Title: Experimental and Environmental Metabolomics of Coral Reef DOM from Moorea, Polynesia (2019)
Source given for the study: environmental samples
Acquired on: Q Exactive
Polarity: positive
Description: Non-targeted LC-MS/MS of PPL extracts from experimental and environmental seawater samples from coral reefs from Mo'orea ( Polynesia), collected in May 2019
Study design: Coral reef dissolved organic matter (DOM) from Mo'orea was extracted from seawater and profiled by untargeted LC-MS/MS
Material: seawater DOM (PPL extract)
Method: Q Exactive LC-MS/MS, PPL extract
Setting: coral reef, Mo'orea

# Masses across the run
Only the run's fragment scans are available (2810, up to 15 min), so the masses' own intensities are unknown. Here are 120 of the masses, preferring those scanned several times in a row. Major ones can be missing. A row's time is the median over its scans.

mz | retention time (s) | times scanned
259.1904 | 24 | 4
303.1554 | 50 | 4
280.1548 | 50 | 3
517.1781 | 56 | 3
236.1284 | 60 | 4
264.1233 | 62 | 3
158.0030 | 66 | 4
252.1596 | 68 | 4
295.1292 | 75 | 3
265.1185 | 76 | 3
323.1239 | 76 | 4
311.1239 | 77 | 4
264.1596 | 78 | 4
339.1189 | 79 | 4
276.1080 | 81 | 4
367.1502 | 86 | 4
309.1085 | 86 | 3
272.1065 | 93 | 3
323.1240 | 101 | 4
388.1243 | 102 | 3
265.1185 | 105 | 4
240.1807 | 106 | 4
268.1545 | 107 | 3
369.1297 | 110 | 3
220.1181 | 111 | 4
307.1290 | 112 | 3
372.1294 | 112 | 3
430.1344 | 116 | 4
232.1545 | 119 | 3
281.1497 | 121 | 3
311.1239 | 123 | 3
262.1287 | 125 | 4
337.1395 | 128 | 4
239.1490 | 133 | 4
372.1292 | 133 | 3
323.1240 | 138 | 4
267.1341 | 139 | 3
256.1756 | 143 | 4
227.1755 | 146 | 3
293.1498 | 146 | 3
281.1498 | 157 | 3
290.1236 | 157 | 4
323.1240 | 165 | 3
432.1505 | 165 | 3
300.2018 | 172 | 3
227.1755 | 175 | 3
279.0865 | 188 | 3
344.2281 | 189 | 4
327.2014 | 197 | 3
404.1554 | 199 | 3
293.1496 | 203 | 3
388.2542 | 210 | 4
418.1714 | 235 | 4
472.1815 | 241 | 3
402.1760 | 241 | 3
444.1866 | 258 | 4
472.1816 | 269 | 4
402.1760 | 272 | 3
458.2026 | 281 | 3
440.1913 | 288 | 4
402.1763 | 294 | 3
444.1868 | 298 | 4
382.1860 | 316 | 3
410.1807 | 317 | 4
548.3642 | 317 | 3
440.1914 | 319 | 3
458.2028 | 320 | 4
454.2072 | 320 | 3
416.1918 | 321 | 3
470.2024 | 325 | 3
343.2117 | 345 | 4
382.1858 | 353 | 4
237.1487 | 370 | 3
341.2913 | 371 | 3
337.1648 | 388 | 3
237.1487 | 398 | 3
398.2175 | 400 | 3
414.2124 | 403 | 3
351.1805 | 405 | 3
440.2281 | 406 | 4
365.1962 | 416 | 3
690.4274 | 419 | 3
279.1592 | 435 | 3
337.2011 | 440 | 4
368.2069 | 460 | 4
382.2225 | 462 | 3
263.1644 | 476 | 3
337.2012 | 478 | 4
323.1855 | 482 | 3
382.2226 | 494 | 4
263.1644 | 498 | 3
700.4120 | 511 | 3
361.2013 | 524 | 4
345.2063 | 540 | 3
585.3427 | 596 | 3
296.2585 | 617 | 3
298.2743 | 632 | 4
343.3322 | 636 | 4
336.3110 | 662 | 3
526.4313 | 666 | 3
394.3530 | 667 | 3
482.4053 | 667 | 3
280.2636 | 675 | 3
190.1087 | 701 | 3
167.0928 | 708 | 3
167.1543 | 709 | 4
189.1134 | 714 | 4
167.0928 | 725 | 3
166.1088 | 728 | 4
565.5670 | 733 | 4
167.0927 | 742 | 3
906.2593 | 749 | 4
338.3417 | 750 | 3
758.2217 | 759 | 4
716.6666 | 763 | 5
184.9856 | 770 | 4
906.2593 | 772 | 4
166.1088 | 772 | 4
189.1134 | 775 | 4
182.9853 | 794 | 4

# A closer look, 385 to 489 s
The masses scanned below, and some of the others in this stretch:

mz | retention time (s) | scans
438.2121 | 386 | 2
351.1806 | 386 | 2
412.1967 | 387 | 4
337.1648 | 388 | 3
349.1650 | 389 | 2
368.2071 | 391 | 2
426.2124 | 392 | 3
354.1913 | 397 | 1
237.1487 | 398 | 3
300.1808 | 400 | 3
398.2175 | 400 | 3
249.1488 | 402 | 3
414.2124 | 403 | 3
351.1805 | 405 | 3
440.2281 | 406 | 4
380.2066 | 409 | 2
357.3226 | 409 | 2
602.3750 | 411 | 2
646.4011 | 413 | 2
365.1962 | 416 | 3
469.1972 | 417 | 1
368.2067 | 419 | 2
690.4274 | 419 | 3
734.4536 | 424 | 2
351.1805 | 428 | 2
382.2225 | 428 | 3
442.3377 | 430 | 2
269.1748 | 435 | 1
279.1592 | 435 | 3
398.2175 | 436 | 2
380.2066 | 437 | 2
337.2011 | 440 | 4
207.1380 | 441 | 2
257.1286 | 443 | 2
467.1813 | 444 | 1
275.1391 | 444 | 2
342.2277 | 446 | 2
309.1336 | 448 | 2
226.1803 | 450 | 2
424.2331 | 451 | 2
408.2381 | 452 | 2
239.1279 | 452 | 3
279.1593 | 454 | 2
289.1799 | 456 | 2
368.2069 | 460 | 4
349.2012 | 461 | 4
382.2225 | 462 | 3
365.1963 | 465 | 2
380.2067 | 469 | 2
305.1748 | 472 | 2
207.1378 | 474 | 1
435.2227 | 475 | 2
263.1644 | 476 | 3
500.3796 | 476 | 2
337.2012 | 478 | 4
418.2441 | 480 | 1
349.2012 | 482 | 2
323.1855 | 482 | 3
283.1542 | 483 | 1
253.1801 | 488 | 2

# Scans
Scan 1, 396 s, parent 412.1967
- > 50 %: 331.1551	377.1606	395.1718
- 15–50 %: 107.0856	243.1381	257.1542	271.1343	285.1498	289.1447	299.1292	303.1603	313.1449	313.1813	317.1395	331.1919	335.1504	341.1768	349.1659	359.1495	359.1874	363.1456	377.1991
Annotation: Ion C20H30NO8+, likely [M+NH4]+ of C20H26O8; structure open.
Peak formulas, by exact mass: m/z 107.0856 C8H11+ | m/z 243.1381 C16H19O2+ loss of C4H11NO6 | m/z 257.1542 C17H21O2+ loss of C3H9NO6 | m/z 303.1603 C18H23O4+ loss of C2H7NO4 | m/z 317.1395 C18H21O5+ | m/z 331.1551 C19H23O5+ | m/z 349.1659 C19H25O6+ loss of CH5NO2 | m/z 359.1495 C20H23O6+ loss of 2 H2O + NH3 | m/z 377.1606 C20H25O7+ loss of H2O + NH3

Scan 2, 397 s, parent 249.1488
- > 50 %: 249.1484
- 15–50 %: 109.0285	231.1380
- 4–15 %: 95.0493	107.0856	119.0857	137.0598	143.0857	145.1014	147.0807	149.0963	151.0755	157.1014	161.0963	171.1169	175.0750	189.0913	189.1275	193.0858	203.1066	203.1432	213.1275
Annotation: Ion formula C15H21O3+; adduct and structure open.
Peak formulas, by exact mass: m/z 95.0493 C6H7O+ loss of C9H14O2 | m/z 107.0856 C8H11+ loss of C7H10O3 | m/z 109.0285 C6H5O2+ loss of C9H16O | m/z 119.0857 C9H11+ loss of C6H10O3 | m/z 137.0598 C8H9O2+ loss of C7H12O | m/z 143.0857 C11H11+ loss of C4H10O3 | m/z 145.1014 C11H13+ loss of C4H8O3 | m/z 147.0807 C10H11O+ loss of C5H10O2 | m/z 149.0963 C10H13O+ loss of C5H8O2 | m/z 151.0755 C9H11O2+ loss of C6H10O | m/z 157.1014 C12H13+ loss of C3H8O3 | m/z 161.0963 C11H13O+ loss of C4H8O2 | m/z 171.1169 C13H15+ loss of C2H6O3 | m/z 175.0750 C11H11O2+ loss of C4H10O | m/z 189.0913 C12H13O2+ loss of C3H8O | m/z 189.1275 C13H17O+ loss of C2H4O2 | m/z 193.0858 C11H13O3+ loss of C4H8 | m/z 203.1066 C13H15O2+ loss of C2H6O | m/z 203.1432 C14H19O+ loss of CH2O2 | m/z 213.1275 C15H17O+ loss of 2 H2O | m/z 231.1380 C15H19O2+ loss of H2O | m/z 249.1484 C15H21O3+ precursor

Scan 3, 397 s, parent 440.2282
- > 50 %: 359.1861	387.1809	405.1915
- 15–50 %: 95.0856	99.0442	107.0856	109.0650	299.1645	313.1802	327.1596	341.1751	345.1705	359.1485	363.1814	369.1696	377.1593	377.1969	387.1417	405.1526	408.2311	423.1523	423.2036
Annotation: Ion C22H34NO8+, likely [M+NH4]+ of C22H30O8; structure open.
Peak formulas, by exact mass: m/z 95.0856 C7H11+ | m/z 99.0442 C5H7O2+ | m/z 107.0856 C8H11+ | m/z 109.0650 C7H9O+ | m/z 299.1645 C19H23O3+ | m/z 313.1802 C20H25O3+ | m/z 327.1596 C20H23O4+ | m/z 341.1751 C21H25O4+ | m/z 345.1705 C20H25O5+ | m/z 359.1485 C20H23O6+ | m/z 359.1861 C21H27O5+ | m/z 363.1814 C20H27O6+ loss of C2H7NO2 | m/z 369.1696 C22H25O5+ | m/z 377.1593 C20H25O7+ | m/z 377.1969 C21H29O6+ loss of CH5NO2 | m/z 387.1809 C22H27O6+ loss of 2 H2O + NH3 | m/z 405.1915 C22H29O7+ loss of H2O + NH3

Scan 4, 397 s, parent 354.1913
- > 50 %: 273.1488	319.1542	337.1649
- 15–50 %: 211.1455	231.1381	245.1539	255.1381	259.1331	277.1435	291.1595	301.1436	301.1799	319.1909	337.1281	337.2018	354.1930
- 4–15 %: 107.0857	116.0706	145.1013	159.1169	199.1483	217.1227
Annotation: Ion C18H28NO6+, likely [M+NH4]+ of C18H24O6; structure open.
Peak formulas, by exact mass: m/z 107.0857 C8H11+ | m/z 145.1013 C11H13+ | m/z 159.1169 C12H15+ loss of C6H13NO6 | m/z 199.1483 C15H19+ loss of C3H9NO6 | m/z 217.1227 C14H17O2+ loss of C4H11NO4 | m/z 231.1381 C15H19O2+ loss of C3H9NO4 | m/z 245.1539 C16H21O2+ loss of C2H7NO4 | m/z 255.1381 C17H19O2+ | m/z 259.1331 C16H19O3+ | m/z 273.1488 C17H21O3+ | m/z 277.1435 C16H21O4+ loss of C2H7NO2 | m/z 291.1595 C17H23O4+ loss of CH5NO2 | m/z 301.1436 C18H21O4+ loss of 2 H2O + NH3 | m/z 319.1542 C18H23O5+ loss of H2O + NH3 | m/z 337.1649 C18H25O6+ loss of NH3 | m/z 354.1930 C18H28NO6+ precursor

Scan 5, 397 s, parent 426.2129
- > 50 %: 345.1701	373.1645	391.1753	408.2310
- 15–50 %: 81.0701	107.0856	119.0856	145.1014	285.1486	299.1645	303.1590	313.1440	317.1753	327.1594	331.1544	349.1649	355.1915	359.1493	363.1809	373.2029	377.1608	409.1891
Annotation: Ion C21H32NO8+, likely [M+NH4]+ of C21H28O8; structure open.
Peak formulas, by exact mass: m/z 81.0701 C6H9+ | m/z 107.0856 C8H11+ | m/z 119.0856 C9H11+ | m/z 145.1014 C11H13+ | m/z 285.1486 C18H21O3+ | m/z 299.1645 C19H23O3+ | m/z 303.1590 C18H23O4+ loss of C3H9NO4 | m/z 313.1440 C19H21O4+ | m/z 317.1753 C19H25O4+ loss of C2H7NO4 | m/z 327.1594 C20H23O4+ | m/z 331.1544 C19H23O5+ | m/z 345.1701 C20H25O5+ | m/z 349.1649 C19H25O6+ loss of C2H7NO2 | m/z 359.1493 C20H23O6+ | m/z 363.1809 C20H27O6+ loss of CH5NO2 | m/z 373.1645 C21H25O6+ loss of 2 H2O + NH3 | m/z 377.1608 C20H25O7+ | m/z 391.1753 C21H27O7+ loss of H2O + NH3

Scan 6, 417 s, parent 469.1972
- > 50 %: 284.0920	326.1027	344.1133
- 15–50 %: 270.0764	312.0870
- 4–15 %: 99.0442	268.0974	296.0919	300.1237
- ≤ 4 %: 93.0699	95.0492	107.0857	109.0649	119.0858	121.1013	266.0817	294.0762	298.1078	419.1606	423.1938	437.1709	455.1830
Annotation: Ion formula C25H29N2O7+; adduct and structure open.
Peak formulas, by exact mass: m/z 99.0442 C5H7O2+ | m/z 268.0974 C16H14NO3+ | m/z 270.0764 C15H12NO4+ loss of C10H17NO3 | m/z 284.0920 C16H14NO4+ loss of C9H15NO3 | m/z 296.0919 C17H14NO4+ loss of C8H15NO3 | m/z 300.1237 C17H18NO4+ loss of C8H11NO3 | m/z 312.0870 C17H14NO5+ loss of C8H15NO2 | m/z 326.1027 C18H16NO5+ loss of C7H13NO2 | m/z 344.1133 C18H18NO6+ loss of C7H11NO

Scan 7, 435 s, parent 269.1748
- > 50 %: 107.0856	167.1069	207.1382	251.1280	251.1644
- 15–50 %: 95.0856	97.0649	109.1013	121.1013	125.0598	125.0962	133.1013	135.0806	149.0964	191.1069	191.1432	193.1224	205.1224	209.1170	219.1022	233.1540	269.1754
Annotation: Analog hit: 5-hydroxyculmorin | CC1(C)C(O)CCC2(C)C3C(O)CC2(C)C(O)C31 | [M+H-H2O]+ | delta +31.9898 | +O2. That gives C15H25O4+. The link is tentative.
Peak formulas, by exact mass: m/z 95.0856 C7H11+ loss of C8H14O4 | m/z 97.0649 C6H9O+ loss of C9H16O3 | m/z 107.0856 C8H11+ loss of C7H14O4 | m/z 109.1013 C8H13+ loss of C7H12O4 | m/z 121.1013 C9H13+ loss of C6H12O4 | m/z 125.0598 C7H9O2+ loss of C8H16O2 | m/z 125.0962 C8H13O+ loss of C7H12O3 | m/z 133.1013 C10H13+ loss of C5H12O4 | m/z 135.0806 C9H11O+ loss of C6H14O3 | m/z 149.0964 C10H13O+ loss of C5H12O3 | m/z 167.1069 C10H15O2+ loss of C5H10O2 | m/z 191.1069 C12H15O2+ | m/z 193.1224 C12H17O2+ loss of C3H8O2 | m/z 205.1224 C13H17O2+ | m/z 207.1382 C13H19O2+ loss of C2H6O2 | m/z 209.1170 C12H17O3+ loss of C3H8O | m/z 233.1540 C15H21O2+ loss of 2 H2O | m/z 251.1644 C15H23O3+ loss of H2O | m/z 269.1754 C15H25O4+ precursor

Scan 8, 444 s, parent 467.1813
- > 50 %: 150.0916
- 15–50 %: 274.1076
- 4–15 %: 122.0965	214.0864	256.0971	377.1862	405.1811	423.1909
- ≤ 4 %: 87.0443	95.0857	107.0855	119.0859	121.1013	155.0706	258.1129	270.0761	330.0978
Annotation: Best ion formula, uncertain: C25H27N2O7+.
Peak formulas, by exact mass: m/z 122.0965 C8H12N+ | m/z 150.0916 C9H12NO+ | m/z 214.0864 C13H12NO2+ | m/z 256.0971 C15H14NO3+ | m/z 274.1076 C15H16NO4+ loss of C10H11NO3 | m/z 377.1862 C23H25N2O3+ loss of C2H2O4 | m/z 405.1811 C24H25N2O4+ loss of CH2O3 | m/z 423.1909 C24H27N2O5+ loss of CO2

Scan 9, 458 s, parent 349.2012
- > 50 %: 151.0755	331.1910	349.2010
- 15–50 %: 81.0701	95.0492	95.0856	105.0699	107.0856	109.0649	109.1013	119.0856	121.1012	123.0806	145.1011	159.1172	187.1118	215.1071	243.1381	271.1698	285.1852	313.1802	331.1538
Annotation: Ion C20H29O5+, likely [M+H]+ of C20H28O5; structure open.
Peak formulas, by exact mass: m/z 81.0701 C6H9+ | m/z 95.0492 C6H7O+ | m/z 95.0856 C7H11+ | m/z 105.0699 C8H9+ | m/z 107.0856 C8H11+ | m/z 109.0649 C7H9O+ | m/z 109.1013 C8H13+ | m/z 119.0856 C9H11+ | m/z 121.1012 C9H13+ | m/z 123.0806 C8H11O+ | m/z 145.1011 C11H13+ | m/z 151.0755 C9H11O2+ loss of C11H18O3 | m/z 159.1172 C12H15+ loss of C8H14O5 | m/z 187.1118 C13H15O+ loss of C7H14O4 | m/z 215.1071 C14H15O2+ loss of C6H14O3 | m/z 243.1381 C16H19O2+ loss of C4H10O3 | m/z 271.1698 C18H23O2+ loss of C2H6O3 | m/z 285.1852 C19H25O2+ loss of CH2O2 + H2O | m/z 313.1802 C20H25O3+ loss of 2 H2O | m/z 331.1910 C20H27O4+ loss of H2O | m/z 349.2010 C20H29O5+ precursor

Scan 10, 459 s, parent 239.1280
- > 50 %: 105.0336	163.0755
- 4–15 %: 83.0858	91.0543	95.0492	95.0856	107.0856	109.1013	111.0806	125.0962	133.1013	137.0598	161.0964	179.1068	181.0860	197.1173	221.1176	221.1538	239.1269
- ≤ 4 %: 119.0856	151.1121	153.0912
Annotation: Ion C13H19O4+, likely [M+H]+ of C13H18O4; structure open. Class: Benzene and substituted derivatives.
Peak formulas, by exact mass: m/z 83.0858 C6H11+ loss of C7H8O4 | m/z 91.0543 C7H7+ loss of C6H12O4 | m/z 95.0492 C6H7O+ loss of C7H12O3 | m/z 95.0856 C7H11+ loss of C6H8O4 | m/z 105.0336 C7H5O+ loss of C6H14O3 | m/z 107.0856 C8H11+ loss of C5H8O4 | m/z 109.1013 C8H13+ loss of C5H6O4 | m/z 111.0806 C7H11O+ loss of C6H8O3 | m/z 125.0962 C8H13O+ loss of C5H6O3 | m/z 133.1013 C10H13+ loss of C3H6O4 | m/z 137.0598 C8H9O2+ loss of C5H10O2 | m/z 161.0964 C11H13O+ loss of C2H6O3 | m/z 163.0755 C10H11O2+ loss of C3H8O2 | m/z 179.1068 C11H15O2+ loss of C2H4O2 | m/z 181.0860 C10H13O3+ loss of C3H6O | m/z 197.1173 C11H17O3+ loss of C2H2O | m/z 221.1176 C13H17O3+ loss of H2O | m/z 239.1269 C13H19O4+ precursor

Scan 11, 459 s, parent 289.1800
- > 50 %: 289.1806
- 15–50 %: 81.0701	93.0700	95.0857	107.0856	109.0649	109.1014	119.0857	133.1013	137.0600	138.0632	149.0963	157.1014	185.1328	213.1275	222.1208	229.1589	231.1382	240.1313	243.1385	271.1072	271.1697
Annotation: Ion formula C18H25O3+; adduct and structure open.
Peak formulas, by exact mass: m/z 81.0701 C6H9+ | m/z 93.0700 C7H9+ loss of C11H16O3 | m/z 95.0857 C7H11+ loss of C11H14O3 | m/z 107.0856 C8H11+ loss of C10H14O3 | m/z 109.0649 C7H9O+ loss of C11H16O2 | m/z 109.1014 C8H13+ loss of C10H12O3 | m/z 119.0857 C9H11+ loss of C9H14O3 | m/z 133.1013 C10H13+ loss of C8H12O3 | m/z 137.0600 C8H9O2+ loss of C10H16O | m/z 149.0963 C10H13O+ loss of C8H12O2 | m/z 157.1014 C12H13+ loss of C6H12O3 | m/z 185.1328 C14H17+ loss of C4H8O3 | m/z 213.1275 C15H17O+ loss of C3H8O2 | m/z 229.1589 C16H21O+ loss of C2H4O2 | m/z 231.1382 C15H19O2+ loss of C3H6O | m/z 243.1385 C16H19O2+ loss of C2H6O | m/z 271.1697 C18H23O2+ loss of H2O | m/z 289.1806 C18H25O3+ precursor

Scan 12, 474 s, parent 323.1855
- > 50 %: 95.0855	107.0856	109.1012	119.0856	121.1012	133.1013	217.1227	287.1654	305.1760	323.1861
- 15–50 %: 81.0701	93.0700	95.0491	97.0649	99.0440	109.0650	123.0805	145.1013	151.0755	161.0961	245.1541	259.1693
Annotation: Ion C18H27O5+, likely [M+H]+ of C18H26O5; structure open.
Peak formulas, by exact mass: m/z 81.0701 C6H9+ | m/z 93.0700 C7H9+ | m/z 95.0491 C6H7O+ | m/z 95.0855 C7H11+ | m/z 97.0649 C6H9O+ | m/z 99.0440 C5H7O2+ | m/z 107.0856 C8H11+ | m/z 109.0650 C7H9O+ | m/z 109.1012 C8H13+ | m/z 119.0856 C9H11+ | m/z 121.1012 C9H13+ | m/z 123.0805 C8H11O+ | m/z 133.1013 C10H13+ loss of C8H14O5 | m/z 145.1013 C11H13+ loss of C7H14O5 | m/z 151.0755 C9H11O2+ loss of C9H16O3 | m/z 161.0961 C11H13O+ loss of C7H14O4 | m/z 217.1227 C14H17O2+ loss of C4H10O3 | m/z 245.1541 C16H21O2+ loss of C2H6O3 | m/z 259.1693 C17H23O2+ loss of CH2O2 + H2O | m/z 287.1654 C18H23O3+ loss of 2 H2O | m/z 305.1760 C18H25O4+ loss of H2O | m/z 323.1861 C18H27O5+ precursor

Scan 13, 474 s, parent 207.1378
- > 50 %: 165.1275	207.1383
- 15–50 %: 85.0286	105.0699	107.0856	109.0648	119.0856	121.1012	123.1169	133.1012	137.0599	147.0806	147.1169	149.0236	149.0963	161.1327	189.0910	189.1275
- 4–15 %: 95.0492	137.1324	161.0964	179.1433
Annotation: Ion formula C13H19O2+; adduct and structure open.
Peak formulas, by exact mass: m/z 85.0286 C4H5O2+ loss of C9H14 | m/z 95.0492 C6H7O+ loss of C7H12O | m/z 105.0699 C8H9+ loss of C5H10O2 | m/z 107.0856 C8H11+ loss of C5H8O2 | m/z 109.0648 C7H9O+ loss of C6H10O | m/z 119.0856 C9H11+ loss of C4H8O2 | m/z 121.1012 C9H13+ loss of C4H6O2 | m/z 123.1169 C9H15+ loss of C4H4O2 | m/z 133.1012 C10H13+ loss of C3H6O2 | m/z 137.0599 C8H9O2+ loss of C5H10 | m/z 137.1324 C10H17+ loss of C3H2O2 | m/z 147.0806 C10H11O+ loss of C3H8O | m/z 147.1169 C11H15+ loss of C2H4O2 | m/z 149.0963 C10H13O+ loss of C3H6O | m/z 161.0964 C11H13O+ loss of C2H6O | m/z 161.1327 C12H17+ loss of CH2O2 | m/z 165.1275 C11H17O+ loss of C2H2O | m/z 179.1433 C12H19O+ loss of CO | m/z 189.1275 C13H17O+ loss of H2O | m/z 207.1383 C13H19O2+ precursor

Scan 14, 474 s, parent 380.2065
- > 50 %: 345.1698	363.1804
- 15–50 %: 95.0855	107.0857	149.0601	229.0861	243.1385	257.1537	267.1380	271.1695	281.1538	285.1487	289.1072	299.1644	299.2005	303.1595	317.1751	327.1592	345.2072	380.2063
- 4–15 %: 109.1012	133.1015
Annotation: Ion C20H30NO6+, likely [M+NH4]+ of C20H26O6; structure open.
Peak formulas, by exact mass: m/z 95.0855 C7H11+ | m/z 107.0857 C8H11+ | m/z 109.1012 C8H13+ | m/z 133.1015 C10H13+ | m/z 149.0601 C9H9O2+ | m/z 243.1385 C16H19O2+ loss of C4H11NO4 | m/z 257.1537 C17H21O2+ loss of C3H9NO4 | m/z 267.1380 C18H19O2+ | m/z 271.1695 C18H23O2+ loss of C2H7NO4 | m/z 281.1538 C19H21O2+ | m/z 285.1487 C18H21O3+ | m/z 299.1644 C19H23O3+ | m/z 303.1595 C18H23O4+ loss of C2H7NO2 | m/z 317.1751 C19H25O4+ loss of CH5NO2 | m/z 327.1592 C20H23O4+ loss of 2 H2O + NH3 | m/z 345.1698 C20H25O5+ loss of H2O + NH3 | m/z 363.1804 C20H27O6+ loss of NH3 | m/z 380.2063 C20H30NO6+ precursor

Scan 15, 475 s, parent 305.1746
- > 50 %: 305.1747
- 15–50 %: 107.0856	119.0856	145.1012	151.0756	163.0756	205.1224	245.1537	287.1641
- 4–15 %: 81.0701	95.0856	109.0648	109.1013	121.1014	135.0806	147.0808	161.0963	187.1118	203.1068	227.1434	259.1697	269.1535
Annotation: Ion formula C18H25O4+; adduct and structure open.
Peak formulas, by exact mass: m/z 81.0701 C6H9+ | m/z 95.0856 C7H11+ | m/z 107.0856 C8H11+ loss of C10H14O4 | m/z 109.0648 C7H9O+ loss of C11H16O3 | m/z 109.1013 C8H13+ loss of C10H12O4 | m/z 119.0856 C9H11+ loss of C9H14O4 | m/z 121.1014 C9H13+ loss of C9H12O4 | m/z 135.0806 C9H11O+ loss of C9H14O3 | m/z 145.1012 C11H13+ loss of C7H12O4 | m/z 147.0808 C10H11O+ loss of C8H14O3 | m/z 151.0756 C9H11O2+ loss of C9H14O2 | m/z 161.0963 C11H13O+ loss of C7H12O3 | m/z 163.0756 C10H11O2+ loss of C8H14O2 | m/z 187.1118 C13H15O+ loss of C5H10O3 | m/z 203.1068 C13H15O2+ loss of C5H10O2 | m/z 205.1224 C13H17O2+ loss of C5H8O2 | m/z 227.1434 C16H19O+ loss of C2H6O3 | m/z 245.1537 C16H21O2+ loss of C2H4O2 | m/z 259.1697 C17H23O2+ loss of CH2O2 | m/z 269.1535 C18H21O2+ loss of 2 H2O | m/z 287.1641 C18H23O3+ loss of H2O | m/z 305.1747 C18H25O4+ precursor

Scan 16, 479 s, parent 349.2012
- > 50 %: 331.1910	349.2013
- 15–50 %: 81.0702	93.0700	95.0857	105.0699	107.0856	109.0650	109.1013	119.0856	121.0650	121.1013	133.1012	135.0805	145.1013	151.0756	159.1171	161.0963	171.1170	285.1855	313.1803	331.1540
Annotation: Ion C20H29O5+, likely [M+H]+ of C20H28O5; structure open.
Peak formulas, by exact mass: m/z 81.0702 C6H9+ | m/z 93.0700 C7H9+ | m/z 95.0857 C7H11+ | m/z 105.0699 C8H9+ | m/z 107.0856 C8H11+ | m/z 109.0650 C7H9O+ | m/z 109.1013 C8H13+ | m/z 119.0856 C9H11+ | m/z 121.0650 C8H9O+ | m/z 121.1013 C9H13+ | m/z 133.1012 C10H13+ | m/z 135.0805 C9H11O+ | m/z 145.1013 C11H13+ | m/z 151.0756 C9H11O2+ loss of C11H18O3 | m/z 159.1171 C12H15+ loss of C8H14O5 | m/z 161.0963 C11H13O+ loss of C9H16O4 | m/z 171.1170 C13H15+ loss of C7H14O5 | m/z 285.1855 C19H25O2+ loss of CH2O2 + H2O | m/z 313.1803 C20H25O3+ loss of 2 H2O | m/z 331.1910 C20H27O4+ loss of H2O | m/z 349.2013 C20H29O5+ precursor

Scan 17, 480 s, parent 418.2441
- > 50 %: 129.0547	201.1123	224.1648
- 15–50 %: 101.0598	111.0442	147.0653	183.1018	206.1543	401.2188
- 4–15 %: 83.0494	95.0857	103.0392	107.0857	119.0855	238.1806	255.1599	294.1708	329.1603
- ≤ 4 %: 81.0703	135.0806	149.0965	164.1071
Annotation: Ion formula C20H36NO8+; adduct and structure open.
Peak formulas, by exact mass: m/z 83.0494 C5H7O+ | m/z 95.0857 C7H11+ | m/z 101.0598 C5H9O2+ | m/z 103.0392 C4H7O3+ | m/z 107.0857 C8H11+ | m/z 111.0442 C6H7O2+ | m/z 119.0855 C9H11+ | m/z 129.0547 C6H9O3+ | m/z 147.0653 C6H11O4+ | m/z 183.1018 C10H15O3+ | m/z 201.1123 C10H17O4+ | m/z 206.1543 C13H20NO+ | m/z 224.1648 C13H22NO2+ loss of C7H14O6 | m/z 238.1806 C14H24NO2+ loss of C6H12O6 | m/z 255.1599 C14H23O4+ loss of C6H13NO4 | m/z 329.1603 C16H25O7+ loss of C4H11NO

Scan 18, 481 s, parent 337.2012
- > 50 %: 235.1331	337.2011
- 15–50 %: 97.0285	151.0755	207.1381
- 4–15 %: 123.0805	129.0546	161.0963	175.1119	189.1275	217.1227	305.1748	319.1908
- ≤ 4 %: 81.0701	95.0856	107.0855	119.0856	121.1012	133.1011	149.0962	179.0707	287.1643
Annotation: Ion C19H29O5+, likely [M+H]+ of C19H28O5; structure open.
Peak formulas, by exact mass: m/z 97.0285 C5H5O2+ | m/z 107.0855 C8H11+ | m/z 123.0805 C8H11O+ | m/z 129.0546 C6H9O3+ | m/z 151.0755 C9H11O2+ loss of C10H18O3 | m/z 161.0963 C11H13O+ loss of C8H16O4 | m/z 175.1119 C12H15O+ loss of C7H14O4 | m/z 179.0707 C10H11O3+ loss of C9H18O2 | m/z 189.1275 C13H17O+ loss of C6H12O4 | m/z 207.1381 C13H19O2+ loss of C6H10O3 | m/z 217.1227 C14H17O2+ loss of C5H12O3 | m/z 235.1331 C14H19O3+ loss of C5H10O2 | m/z 305.1748 C18H25O4+ loss of CH4O | m/z 319.1908 C19H27O4+ loss of H2O | m/z 337.2011 C19H29O5+ precursor

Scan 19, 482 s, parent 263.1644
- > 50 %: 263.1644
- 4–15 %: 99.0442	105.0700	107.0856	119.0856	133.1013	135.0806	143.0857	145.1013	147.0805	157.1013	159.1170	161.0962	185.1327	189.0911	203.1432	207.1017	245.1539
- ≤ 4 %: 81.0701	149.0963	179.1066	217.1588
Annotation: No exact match. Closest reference: artemisinin, CC1CCC2C(C)C(=O)OC3OC4(C)CCC1C32OO4 ([M+H-H2O]+ 265.1434), shifted by -1.9793 (+CH2 -O). Ion formula C16H23O3+. The formula is firmer than the structure.
Peak formulas, by exact mass: m/z 81.0701 C6H9+ loss of C10H14O3 | m/z 99.0442 C5H7O2+ loss of C11H16O | m/z 105.0700 C8H9+ loss of C8H14O3 | m/z 107.0856 C8H11+ loss of C8H12O3 | m/z 119.0856 C9H11+ loss of C7H12O3 | m/z 133.1013 C10H13+ loss of C6H10O3 | m/z 135.0806 C9H11O+ loss of C7H12O2 | m/z 143.0857 C11H11+ loss of C5H12O3 | m/z 145.1013 C11H13+ loss of C5H10O3 | m/z 147.0805 C10H11O+ loss of C6H12O2 | m/z 149.0963 C10H13O+ loss of C6H10O2 | m/z 157.1013 C12H13+ loss of C4H10O3 | m/z 159.1170 C12H15+ loss of C4H8O3 | m/z 161.0962 C11H13O+ loss of C5H10O2 | m/z 179.1066 C11H15O2+ loss of C5H8O | m/z 185.1327 C14H17+ loss of C2H6O3 | m/z 189.0911 C12H13O2+ loss of C4H10O | m/z 203.1432 C14H19O+ loss of C2H4O2 | m/z 207.1017 C12H15O3+ loss of C4H8 | m/z 217.1588 C15H21O+ loss of CH2O2 | m/z 245.1539 C16H21O2+ loss of H2O | m/z 263.1644 C16H23O3+ precursor

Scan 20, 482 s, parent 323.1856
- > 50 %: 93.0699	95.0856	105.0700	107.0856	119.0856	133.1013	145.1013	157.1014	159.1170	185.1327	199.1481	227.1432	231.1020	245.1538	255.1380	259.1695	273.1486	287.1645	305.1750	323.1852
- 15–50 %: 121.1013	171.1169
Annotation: Ion C18H27O5+, likely [M+H]+ of C18H26O5; structure open.
Peak formulas, by exact mass: m/z 93.0699 C7H9+ | m/z 95.0856 C7H11+ | m/z 105.0700 C8H9+ | m/z 107.0856 C8H11+ | m/z 119.0856 C9H11+ | m/z 121.1013 C9H13+ | m/z 133.1013 C10H13+ loss of C8H14O5 | m/z 145.1013 C11H13+ loss of C7H14O5 | m/z 157.1014 C12H13+ loss of C6H14O5 | m/z 159.1170 C12H15+ loss of C6H12O5 | m/z 171.1169 C13H15+ loss of C5H12O5 | m/z 185.1327 C14H17+ loss of C4H10O5 | m/z 199.1481 C15H19+ loss of C3H8O5 | m/z 227.1432 C16H19O+ | m/z 245.1538 C16H21O2+ loss of C2H6O3 | m/z 255.1380 C17H19O2+ | m/z 259.1695 C17H23O2+ loss of CH2O2 + H2O | m/z 273.1486 C17H21O3+ | m/z 287.1645 C18H23O3+ loss of 2 H2O | m/z 305.1750 C18H25O4+ loss of H2O | m/z 323.1852 C18H27O5+ precursor

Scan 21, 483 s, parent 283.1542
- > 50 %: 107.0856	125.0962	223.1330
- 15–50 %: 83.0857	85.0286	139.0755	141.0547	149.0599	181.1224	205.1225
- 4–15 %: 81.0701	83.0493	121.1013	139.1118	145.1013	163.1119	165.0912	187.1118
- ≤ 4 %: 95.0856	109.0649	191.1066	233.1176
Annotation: Ion formula C15H23O5+; adduct and structure open.
Peak formulas, by exact mass: m/z 81.0701 C6H9+ | m/z 83.0493 C5H7O+ | m/z 83.0857 C6H11+ | m/z 85.0286 C4H5O2+ loss of C11H18O3 | m/z 107.0856 C8H11+ loss of C7H12O5 | m/z 121.1013 C9H13+ loss of C6H10O5 | m/z 125.0962 C8H13O+ loss of C7H10O4 | m/z 139.0755 C8H11O2+ loss of C7H12O3 | m/z 139.1118 C9H15O+ loss of C6H8O4 | m/z 141.0547 C7H9O3+ loss of C8H14O2 | m/z 145.1013 C11H13+ loss of C4H10O5 | m/z 149.0599 C9H9O2+ loss of C6H14O3 | m/z 163.1119 C11H15O+ loss of C4H8O4 | m/z 165.0912 C10H13O2+ loss of C5H10O3 | m/z 181.1224 C11H17O2+ loss of C4H6O3 | m/z 187.1118 C13H15O+ | m/z 205.1225 C13H17O2+ loss of C2H6O3 | m/z 223.1330 C13H19O3+ loss of C2H4O2

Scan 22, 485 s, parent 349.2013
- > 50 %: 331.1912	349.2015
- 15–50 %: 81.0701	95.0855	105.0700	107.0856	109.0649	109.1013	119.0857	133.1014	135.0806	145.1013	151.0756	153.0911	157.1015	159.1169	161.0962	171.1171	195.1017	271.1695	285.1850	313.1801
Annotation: Ion formula C20H29O5+; adduct and structure open.
Peak formulas, by exact mass: m/z 81.0701 C6H9+ | m/z 95.0855 C7H11+ | m/z 105.0700 C8H9+ | m/z 107.0856 C8H11+ | m/z 109.0649 C7H9O+ | m/z 109.1013 C8H13+ | m/z 119.0857 C9H11+ | m/z 133.1014 C10H13+ | m/z 135.0806 C9H11O+ | m/z 145.1013 C11H13+ | m/z 151.0756 C9H11O2+ loss of C11H18O3 | m/z 153.0911 C9H13O2+ loss of C11H16O3 | m/z 157.1015 C12H13+ loss of C8H16O5 | m/z 159.1169 C12H15+ loss of C8H14O5 | m/z 161.0962 C11H13O+ loss of C9H16O4 | m/z 171.1171 C13H15+ loss of C7H14O5 | m/z 195.1017 C11H15O3+ loss of C9H14O2 | m/z 271.1695 C18H23O2+ loss of C2H6O3 | m/z 285.1850 C19H25O2+ loss of CH2O2 + H2O | m/z 313.1801 C20H25O3+ loss of 2 H2O | m/z 331.1912 C20H27O4+ loss of H2O | m/z 349.2015 C20H29O5+ precursor

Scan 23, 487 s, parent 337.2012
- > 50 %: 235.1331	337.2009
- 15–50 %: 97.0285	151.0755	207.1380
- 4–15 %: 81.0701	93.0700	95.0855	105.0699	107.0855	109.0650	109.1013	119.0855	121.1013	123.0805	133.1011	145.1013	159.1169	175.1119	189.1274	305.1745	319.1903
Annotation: Ion formula C19H29O5+; adduct and structure open.
Peak formulas, by exact mass: m/z 81.0701 C6H9+ | m/z 93.0700 C7H9+ | m/z 95.0855 C7H11+ | m/z 97.0285 C5H5O2+ | m/z 105.0699 C8H9+ | m/z 107.0855 C8H11+ | m/z 109.0650 C7H9O+ | m/z 109.1013 C8H13+ | m/z 119.0855 C9H11+ | m/z 121.1013 C9H13+ | m/z 123.0805 C8H11O+ | m/z 133.1011 C10H13+ | m/z 145.1013 C11H13+ loss of C8H16O5 | m/z 151.0755 C9H11O2+ loss of C10H18O3 | m/z 159.1169 C12H15+ loss of C7H14O5 | m/z 175.1119 C12H15O+ loss of C7H14O4 | m/z 189.1274 C13H17O+ loss of C6H12O4 | m/z 207.1380 C13H19O2+ loss of C6H10O3 | m/z 235.1331 C14H19O3+ loss of C5H10O2 | m/z 305.1745 C18H25O4+ loss of CH4O | m/z 319.1903 C19H27O4+ loss of H2O | m/z 337.2009 C19H29O5+ precursor

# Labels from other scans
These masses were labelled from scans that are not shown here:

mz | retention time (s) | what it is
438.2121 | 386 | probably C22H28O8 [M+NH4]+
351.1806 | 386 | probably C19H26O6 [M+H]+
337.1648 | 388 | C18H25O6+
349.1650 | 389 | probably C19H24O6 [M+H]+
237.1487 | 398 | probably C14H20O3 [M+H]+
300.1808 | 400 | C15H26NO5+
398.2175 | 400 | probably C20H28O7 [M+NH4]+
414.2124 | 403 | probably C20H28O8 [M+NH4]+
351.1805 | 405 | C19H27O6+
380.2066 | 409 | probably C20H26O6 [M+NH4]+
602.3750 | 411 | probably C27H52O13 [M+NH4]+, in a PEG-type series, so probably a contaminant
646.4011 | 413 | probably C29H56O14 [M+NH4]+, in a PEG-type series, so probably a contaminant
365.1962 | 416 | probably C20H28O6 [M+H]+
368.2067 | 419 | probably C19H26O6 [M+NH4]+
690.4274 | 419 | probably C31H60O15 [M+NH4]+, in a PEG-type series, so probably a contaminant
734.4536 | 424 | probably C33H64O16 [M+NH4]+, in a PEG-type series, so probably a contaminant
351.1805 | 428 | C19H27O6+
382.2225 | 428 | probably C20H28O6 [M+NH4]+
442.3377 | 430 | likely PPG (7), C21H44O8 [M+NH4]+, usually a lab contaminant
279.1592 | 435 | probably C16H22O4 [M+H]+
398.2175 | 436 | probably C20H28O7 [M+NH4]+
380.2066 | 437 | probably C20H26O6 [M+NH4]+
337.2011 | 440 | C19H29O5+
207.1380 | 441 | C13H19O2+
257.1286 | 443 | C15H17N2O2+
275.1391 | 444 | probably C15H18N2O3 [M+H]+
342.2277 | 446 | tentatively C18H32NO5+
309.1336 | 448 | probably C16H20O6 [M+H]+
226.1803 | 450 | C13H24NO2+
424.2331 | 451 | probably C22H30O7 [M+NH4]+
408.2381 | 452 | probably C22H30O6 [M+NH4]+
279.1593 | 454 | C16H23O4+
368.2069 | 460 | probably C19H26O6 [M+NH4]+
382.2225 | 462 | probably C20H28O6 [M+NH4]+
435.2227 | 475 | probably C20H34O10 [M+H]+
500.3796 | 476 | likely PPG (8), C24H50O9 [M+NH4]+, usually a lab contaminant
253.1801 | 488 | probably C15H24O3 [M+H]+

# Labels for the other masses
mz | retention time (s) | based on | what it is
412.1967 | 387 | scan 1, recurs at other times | probably C20H26O8 [M+NH4]+ (perhaps background, or a peak's tail)
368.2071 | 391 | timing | probably [M+NH4]+ of the molecule that gives 351.1806 (C19H26O6)
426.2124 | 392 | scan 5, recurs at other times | probably C21H28O8 [M+NH4]+ (perhaps background, or a peak's tail)
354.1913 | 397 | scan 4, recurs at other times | probably C18H24O6 [M+NH4]+ (perhaps background, or a peak's tail)
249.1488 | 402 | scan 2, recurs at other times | C15H21O3+ (perhaps background, or a peak's tail)
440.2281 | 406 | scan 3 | probably C22H30O8 [M+NH4]+
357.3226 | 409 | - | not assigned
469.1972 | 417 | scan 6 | C25H29N2O7+
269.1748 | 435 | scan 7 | C15H25O4+
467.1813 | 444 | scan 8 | tentatively C25H27N2O7+
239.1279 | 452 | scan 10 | probably C13H18O4 [M+H]+
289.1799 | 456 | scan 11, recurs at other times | C18H25O3+ (perhaps background, or a peak's tail)
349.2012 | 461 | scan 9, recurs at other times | probably C20H28O5 [M+H]+ (perhaps background, or a peak's tail)
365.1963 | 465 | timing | probably [M+H]+ of the molecule that gives 382.2225 (C20H28O6)
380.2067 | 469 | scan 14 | probably C20H26O6 [M+NH4]+
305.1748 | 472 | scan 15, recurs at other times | C18H25O4+ (perhaps background, or a peak's tail)
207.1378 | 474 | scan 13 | C13H19O2+
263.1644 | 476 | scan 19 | C16H23O3+
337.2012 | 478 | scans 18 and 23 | probably C19H28O5 [M+H]+
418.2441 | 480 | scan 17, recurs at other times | C20H36NO8+ (perhaps background, or a peak's tail)
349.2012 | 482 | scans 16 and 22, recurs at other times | probably C20H28O5 [M+H]+ (perhaps background, or a peak's tail)
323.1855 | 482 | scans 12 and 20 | probably C18H26O5 [M+H]+
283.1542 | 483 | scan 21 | C15H23O5+

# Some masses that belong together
- At 386 s, 2 masses probably come from one molecule, C19H26O6: 351.1806 [M+H]+ and 368.2071 [M+NH4]+.
- At 462 s, 2 masses probably come from one molecule, C20H28O6: 382.2225 [M+NH4]+ and 365.1963 [M+H]+.